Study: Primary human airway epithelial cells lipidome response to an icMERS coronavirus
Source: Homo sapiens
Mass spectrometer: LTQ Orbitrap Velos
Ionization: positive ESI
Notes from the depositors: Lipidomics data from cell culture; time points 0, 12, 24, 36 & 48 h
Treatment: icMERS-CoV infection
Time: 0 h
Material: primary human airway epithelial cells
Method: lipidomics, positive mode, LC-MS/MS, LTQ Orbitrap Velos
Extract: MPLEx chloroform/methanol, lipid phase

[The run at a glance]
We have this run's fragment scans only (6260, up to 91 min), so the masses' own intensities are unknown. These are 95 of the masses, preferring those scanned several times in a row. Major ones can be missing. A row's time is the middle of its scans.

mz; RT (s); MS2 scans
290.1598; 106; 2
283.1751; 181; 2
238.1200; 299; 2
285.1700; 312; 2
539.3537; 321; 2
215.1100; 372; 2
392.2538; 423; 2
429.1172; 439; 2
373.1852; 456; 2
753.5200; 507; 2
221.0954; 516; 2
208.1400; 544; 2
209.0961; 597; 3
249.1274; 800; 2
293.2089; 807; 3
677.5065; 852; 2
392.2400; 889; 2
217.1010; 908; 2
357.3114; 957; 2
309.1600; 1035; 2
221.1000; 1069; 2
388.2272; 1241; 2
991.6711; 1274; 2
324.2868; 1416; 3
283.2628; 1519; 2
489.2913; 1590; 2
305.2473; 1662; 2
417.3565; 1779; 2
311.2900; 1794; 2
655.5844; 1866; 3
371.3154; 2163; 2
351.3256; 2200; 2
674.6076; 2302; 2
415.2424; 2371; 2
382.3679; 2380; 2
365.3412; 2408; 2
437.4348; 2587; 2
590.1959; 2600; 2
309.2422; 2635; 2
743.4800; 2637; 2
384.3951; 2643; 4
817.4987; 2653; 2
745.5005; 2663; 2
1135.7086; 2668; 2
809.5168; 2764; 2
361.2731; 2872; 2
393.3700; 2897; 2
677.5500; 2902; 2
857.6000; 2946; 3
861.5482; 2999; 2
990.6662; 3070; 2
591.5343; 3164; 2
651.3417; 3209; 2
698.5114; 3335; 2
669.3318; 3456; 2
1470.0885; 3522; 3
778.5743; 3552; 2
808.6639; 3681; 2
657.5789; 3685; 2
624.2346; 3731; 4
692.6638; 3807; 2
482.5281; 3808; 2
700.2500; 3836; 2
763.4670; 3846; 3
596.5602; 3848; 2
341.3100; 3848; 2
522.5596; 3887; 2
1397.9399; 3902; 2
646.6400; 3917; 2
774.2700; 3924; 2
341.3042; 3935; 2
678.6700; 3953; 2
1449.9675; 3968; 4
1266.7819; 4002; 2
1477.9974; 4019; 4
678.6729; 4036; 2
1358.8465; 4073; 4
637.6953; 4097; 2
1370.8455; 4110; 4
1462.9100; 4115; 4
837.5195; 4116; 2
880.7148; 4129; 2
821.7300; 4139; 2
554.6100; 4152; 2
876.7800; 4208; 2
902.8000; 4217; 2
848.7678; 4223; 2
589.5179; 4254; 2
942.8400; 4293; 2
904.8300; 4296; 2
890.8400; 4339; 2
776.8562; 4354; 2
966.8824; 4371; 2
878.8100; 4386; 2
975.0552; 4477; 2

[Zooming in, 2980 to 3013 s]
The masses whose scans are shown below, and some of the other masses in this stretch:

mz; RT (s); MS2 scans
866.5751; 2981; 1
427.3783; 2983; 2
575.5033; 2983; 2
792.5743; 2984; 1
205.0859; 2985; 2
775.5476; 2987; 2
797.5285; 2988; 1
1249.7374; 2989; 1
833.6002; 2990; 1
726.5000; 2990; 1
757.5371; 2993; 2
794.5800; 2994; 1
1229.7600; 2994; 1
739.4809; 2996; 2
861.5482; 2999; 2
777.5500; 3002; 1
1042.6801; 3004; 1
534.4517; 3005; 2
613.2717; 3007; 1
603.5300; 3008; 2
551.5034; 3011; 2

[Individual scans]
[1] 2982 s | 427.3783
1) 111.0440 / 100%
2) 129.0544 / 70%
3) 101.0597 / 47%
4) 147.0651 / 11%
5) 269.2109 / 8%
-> Ion C26H51O4+, likely [M+H]+ of C26H50O4; structure open. Confidence 0.99. Class: Fatty Acyls.
Peak assignments:
101.0597: C5H9O2+
111.0440: C6H7O2+
129.0544: C6H9O3+
147.0651: C6H11O4+
269.2109: C16H29O3+
Chance of each structure for C26H50O4 [M+H]+:
bis(8-methylnonyl) hexanedioate, CC(C)CCCCCCCOC(=O)CCCCC(=O)OCCCCCCCC(C)C (0.21)
didecyl hexanedioate, CCCCCCCCCCOC(=O)CCCCC(=O)OCCCCCCCCCC (0.08)
bis(5-methyl-2-propan-2-ylhexyl) hexanedioate, CC(C)CCC(COC(=O)CCCCC(=O)OCC(CCC(C)C)C(C)C)C(C)C (0.03)
other (0.68)

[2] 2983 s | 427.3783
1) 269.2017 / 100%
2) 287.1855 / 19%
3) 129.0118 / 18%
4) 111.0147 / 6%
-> Ion formula C26H51O4+; adduct and structure open. A better scan would help confirm this. Some main peaks are unassigned, so the spectrum may be mixed.

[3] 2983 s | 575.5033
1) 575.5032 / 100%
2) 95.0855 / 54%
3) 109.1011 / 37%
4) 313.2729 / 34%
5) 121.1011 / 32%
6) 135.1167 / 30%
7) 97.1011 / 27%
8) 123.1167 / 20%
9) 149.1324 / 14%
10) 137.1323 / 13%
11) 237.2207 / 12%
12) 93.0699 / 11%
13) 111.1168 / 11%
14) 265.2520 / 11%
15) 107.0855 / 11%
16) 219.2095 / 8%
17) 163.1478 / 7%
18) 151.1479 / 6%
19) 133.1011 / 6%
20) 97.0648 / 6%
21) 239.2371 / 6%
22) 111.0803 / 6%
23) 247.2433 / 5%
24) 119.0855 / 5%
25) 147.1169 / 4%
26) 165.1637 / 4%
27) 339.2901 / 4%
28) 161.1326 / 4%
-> Ion C37H67O4+, likely [M+H-H2O]+ of C37H68O5; structure open. Confidence 0.93. Class: Glycerolipids.
Peak assignments:
93.0699: C7H9+
95.0855: C7H11+
97.0648: C6H9O+
97.1011: C7H13+
107.0855: C8H11+
109.1011: C8H13+
111.0803: C7H11O+
111.1168: C8H15+
119.0855: C9H11+
121.1011: C9H13+
123.1167: C9H15+
133.1011: C10H13+
135.1167: C10H15+
137.1323: C10H17+
147.1169: C11H15+
149.1324: C11H17+
151.1479: C11H19+
161.1326: C12H17+
163.1478: C12H19+
165.1637: C12H21+
219.2095: C16H27+
237.2207: C16H29O+
239.2371: C16H31O+
247.2433: C18H31+
265.2520: C18H33O+
313.2729: C19H37O3+
339.2901: C21H39O3+
575.5032: precursor

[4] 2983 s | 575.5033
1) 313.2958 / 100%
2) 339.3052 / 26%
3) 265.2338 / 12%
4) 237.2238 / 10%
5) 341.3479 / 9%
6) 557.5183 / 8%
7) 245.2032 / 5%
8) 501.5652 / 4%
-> Ion formula C37H67O4+; adduct and structure open. A better scan would help confirm this. Some main peaks are unassigned, so the spectrum may be mixed.

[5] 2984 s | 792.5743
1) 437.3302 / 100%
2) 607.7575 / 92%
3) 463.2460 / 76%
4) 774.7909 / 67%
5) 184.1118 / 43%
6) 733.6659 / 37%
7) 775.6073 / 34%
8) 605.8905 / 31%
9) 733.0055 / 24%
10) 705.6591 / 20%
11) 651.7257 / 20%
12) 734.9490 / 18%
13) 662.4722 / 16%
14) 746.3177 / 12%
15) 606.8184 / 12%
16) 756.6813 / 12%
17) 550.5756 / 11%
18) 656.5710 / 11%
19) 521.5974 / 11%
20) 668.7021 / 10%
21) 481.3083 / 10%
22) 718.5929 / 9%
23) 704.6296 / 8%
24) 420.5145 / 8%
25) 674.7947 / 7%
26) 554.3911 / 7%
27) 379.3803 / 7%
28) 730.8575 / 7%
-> Ion formula probably C42H83NO10P+. Some main peaks are unassigned, so the spectrum may be mixed.

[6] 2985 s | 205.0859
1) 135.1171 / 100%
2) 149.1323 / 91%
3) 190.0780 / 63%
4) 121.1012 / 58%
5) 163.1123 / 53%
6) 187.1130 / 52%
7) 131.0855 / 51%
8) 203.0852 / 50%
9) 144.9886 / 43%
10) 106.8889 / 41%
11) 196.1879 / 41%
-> Ion formula probably C12H13O3+. A better scan would help confirm this.

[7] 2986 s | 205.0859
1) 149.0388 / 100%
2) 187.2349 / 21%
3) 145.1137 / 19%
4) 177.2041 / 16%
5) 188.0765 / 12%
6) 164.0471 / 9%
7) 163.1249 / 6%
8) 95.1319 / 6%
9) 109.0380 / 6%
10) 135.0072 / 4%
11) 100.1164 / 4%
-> Ion formula probably C12H13O3+.

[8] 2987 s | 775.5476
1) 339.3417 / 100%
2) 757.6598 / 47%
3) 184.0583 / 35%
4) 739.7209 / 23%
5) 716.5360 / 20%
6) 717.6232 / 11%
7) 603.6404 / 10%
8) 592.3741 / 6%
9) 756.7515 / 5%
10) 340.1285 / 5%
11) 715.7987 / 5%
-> Ion formula probably C42H80O10P+. A better scan would help confirm this. Some main peaks are unassigned, so the spectrum may be mixed.

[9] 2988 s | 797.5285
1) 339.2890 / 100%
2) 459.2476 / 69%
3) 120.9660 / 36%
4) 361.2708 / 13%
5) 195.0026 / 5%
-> Ion formula probably C42H79NaO10P+.
Peak assignments:
195.0026: C3H9NaO6P+
339.2890: C21H39O3+

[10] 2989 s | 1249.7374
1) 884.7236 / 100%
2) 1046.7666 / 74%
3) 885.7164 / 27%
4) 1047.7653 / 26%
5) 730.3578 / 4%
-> Tentatively CCCCCCCCCCCCCC=CC(O)C(COC1OC(CO)C(OC2OC(CO)C(OC3OC(CO)C(O)C(O)C3NC(C)=O)C(OC3OC(CO)C(O)C(O)C3O)C2O)C(O)C1O)NC(=O)CCCCCCCCCCCCCCC or a related isomer (C60H110N2O23, [M+Na]+). Confidence 0.52. Class: Sphingolipids. A better scan would help confirm this.

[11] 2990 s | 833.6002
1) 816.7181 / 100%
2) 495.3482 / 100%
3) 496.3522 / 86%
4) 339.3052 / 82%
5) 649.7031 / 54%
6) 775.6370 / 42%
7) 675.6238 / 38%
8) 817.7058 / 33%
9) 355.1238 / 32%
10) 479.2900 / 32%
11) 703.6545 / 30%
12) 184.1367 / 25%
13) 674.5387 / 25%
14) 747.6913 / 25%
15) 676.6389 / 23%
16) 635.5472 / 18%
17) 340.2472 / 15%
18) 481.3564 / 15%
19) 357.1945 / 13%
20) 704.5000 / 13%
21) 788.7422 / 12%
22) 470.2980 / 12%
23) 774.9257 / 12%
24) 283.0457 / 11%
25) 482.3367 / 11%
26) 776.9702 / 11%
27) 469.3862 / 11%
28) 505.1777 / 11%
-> Ion formula probably C44H86N2O10P+. Another ion of the same compound would help confirm this. Confidence 0.52.
Peak assignments:
339.3052: C25H39+
340.2472: C19H34NO4+
469.3862: C28H53O5+
479.2900: C22H44N2O7P+
481.3564: C27H50N2O3P+
482.3367: C27H49NO4P+
495.3482: C28H50NO4P+•
496.3522: C28H51NO4P+
675.6238: C39H83N2O6+
704.5000: C41H71NO6P+

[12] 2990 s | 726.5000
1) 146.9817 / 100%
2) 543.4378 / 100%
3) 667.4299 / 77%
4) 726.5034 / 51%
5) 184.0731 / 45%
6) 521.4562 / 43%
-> Ion C38H74NNaO8P+, likely [M+Na]+ of C38H74NO8P; structure open. Confidence 0.87. Class: Glycerophospholipids.
Peak assignments:
146.9817: C2H5NaO4P+
667.4299: C35H65NaO8P+
726.5034: precursor

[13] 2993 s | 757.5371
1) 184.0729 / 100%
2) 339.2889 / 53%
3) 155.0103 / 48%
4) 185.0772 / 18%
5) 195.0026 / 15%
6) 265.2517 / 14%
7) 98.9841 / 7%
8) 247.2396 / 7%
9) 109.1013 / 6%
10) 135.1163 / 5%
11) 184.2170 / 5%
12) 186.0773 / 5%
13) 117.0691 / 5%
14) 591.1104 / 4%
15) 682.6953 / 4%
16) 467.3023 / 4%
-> Fragments with one fitting formula: 135.1163 C10H15+, 109.1013 C8H13+.

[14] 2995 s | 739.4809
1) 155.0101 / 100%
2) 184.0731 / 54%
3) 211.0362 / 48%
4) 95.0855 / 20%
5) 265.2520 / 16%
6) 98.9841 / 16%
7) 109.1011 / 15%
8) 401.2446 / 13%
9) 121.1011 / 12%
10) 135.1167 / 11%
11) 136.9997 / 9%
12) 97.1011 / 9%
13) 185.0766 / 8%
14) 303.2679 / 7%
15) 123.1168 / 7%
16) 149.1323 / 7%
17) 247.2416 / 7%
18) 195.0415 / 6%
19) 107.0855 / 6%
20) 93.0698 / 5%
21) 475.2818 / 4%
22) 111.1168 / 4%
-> Fragments with one fitting formula: 149.1323 C11H17+, 135.1167 C10H15+, 123.1168 C9H15+, 121.1011 C9H13+, 109.1011 C8H13+, 107.0855 C8H11+, 97.1011 C7H13+, 95.0855 C7H11+.

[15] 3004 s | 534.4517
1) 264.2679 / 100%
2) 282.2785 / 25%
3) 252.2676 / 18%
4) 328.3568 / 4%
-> Ion formula C33H60NO4+; adduct and structure open. Confidence 0.95. Class: Sphingolipids.
Peak assignments:
252.2676: C17H34N+
264.2679: C18H34N+
282.2785: C18H36NO+
328.3568: C21H46NO+

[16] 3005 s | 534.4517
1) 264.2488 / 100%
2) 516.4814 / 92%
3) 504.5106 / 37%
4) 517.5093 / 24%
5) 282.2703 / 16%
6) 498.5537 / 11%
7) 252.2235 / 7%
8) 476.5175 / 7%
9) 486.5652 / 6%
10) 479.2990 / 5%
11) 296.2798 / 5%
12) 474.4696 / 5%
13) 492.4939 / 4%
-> Ion formula probably C33H60NO4+. Some main peaks are unassigned, so the spectrum may be mixed.

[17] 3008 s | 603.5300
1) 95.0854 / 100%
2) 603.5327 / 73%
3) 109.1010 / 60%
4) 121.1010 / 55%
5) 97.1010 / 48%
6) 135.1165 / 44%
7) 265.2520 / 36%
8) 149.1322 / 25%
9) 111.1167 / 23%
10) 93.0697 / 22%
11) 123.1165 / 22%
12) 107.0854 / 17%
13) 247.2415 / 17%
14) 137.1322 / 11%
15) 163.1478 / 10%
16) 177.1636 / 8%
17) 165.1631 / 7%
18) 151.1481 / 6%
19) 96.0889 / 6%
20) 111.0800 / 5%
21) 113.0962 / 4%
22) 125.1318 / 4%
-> Formula candidates: C34H71N2O6+, score 0.50; C39H71O4+, score 0.13. Fragments with one fitting formula: 165.1631 C12H21+, 163.1478 C12H19+, 151.1481 C11H19+, 149.1322 C11H17+, 137.1322 C10H17+, 135.1165 C10H15+, 123.1165 C9H15+, 121.1010 C9H13+, 111.1167 C8H15+, 109.1010 C8H13+, 107.0854 C8H11+, 97.1010 C7H13+, 95.0854 C7H11+, 93.0697 C7H9+.

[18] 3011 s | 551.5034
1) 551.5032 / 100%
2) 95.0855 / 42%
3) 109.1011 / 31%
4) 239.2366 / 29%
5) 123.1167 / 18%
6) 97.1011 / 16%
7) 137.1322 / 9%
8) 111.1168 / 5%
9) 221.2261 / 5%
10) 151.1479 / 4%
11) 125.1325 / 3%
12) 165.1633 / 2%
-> Ion formula C35H67O4+; adduct and structure open. Confidence 1.00. Class: Glycerolipids.
Peak assignments:
95.0855: C7H11+
97.1011: C7H13+
109.1011: C8H13+
111.1168: C8H15+
123.1167: C9H15+
125.1325: C9H17+
137.1322: C10H17+
151.1479: C11H19+
165.1633: C12H21+
221.2261: C16H29+
239.2366: C16H31O+
551.5032: precursor

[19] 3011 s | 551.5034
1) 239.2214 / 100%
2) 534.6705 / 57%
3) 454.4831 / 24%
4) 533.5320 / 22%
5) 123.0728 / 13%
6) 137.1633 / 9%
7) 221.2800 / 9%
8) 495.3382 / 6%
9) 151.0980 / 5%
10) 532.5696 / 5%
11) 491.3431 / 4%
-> Ion formula probably C36H63N4+.

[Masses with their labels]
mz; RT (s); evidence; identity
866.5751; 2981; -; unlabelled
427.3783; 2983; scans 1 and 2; probably C26H50O4 [M+H]+
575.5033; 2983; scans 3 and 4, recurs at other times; probably C37H68O5 [M+H-H2O]+ (perhaps background, or a peak's tail)
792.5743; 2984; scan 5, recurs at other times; tentatively C42H83NO10P+ (the spectrum may be mixed) (perhaps background, or a peak's tail)
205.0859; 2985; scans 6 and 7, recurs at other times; tentatively C12H13O3+ (perhaps background, or a peak's tail)
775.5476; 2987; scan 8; tentatively C42H80O10P+ (the spectrum may be mixed)
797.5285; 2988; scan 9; tentatively C42H79NaO10P+
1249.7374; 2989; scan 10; tentatively CCCCCCCCCCCCCC=CC(O)C(COC1OC(CO)C(OC2OC(CO)C(OC3OC(CO)C(O)C(O)C3NC(C)=O)C(OC3OC(CO)C(O)C(O)C3O)C2O)C(O)C1O)NC(=O)CCCCCCCCCCCCCCC or an isomer, C60H110N2O23 [M+Na]+
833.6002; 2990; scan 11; tentatively C44H86N2O10P+
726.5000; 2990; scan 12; probably C38H74NO8P [M+Na]+
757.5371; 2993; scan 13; unlabelled
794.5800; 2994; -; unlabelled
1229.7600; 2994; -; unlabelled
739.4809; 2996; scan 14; unlabelled
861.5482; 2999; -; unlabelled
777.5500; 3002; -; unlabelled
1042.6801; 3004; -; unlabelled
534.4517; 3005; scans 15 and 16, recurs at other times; C33H60NO4+ (perhaps background, or a peak's tail)
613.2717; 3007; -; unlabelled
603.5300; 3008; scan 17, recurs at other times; unlabelled (perhaps background, or a peak's tail)
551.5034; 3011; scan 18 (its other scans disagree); C35H67O4+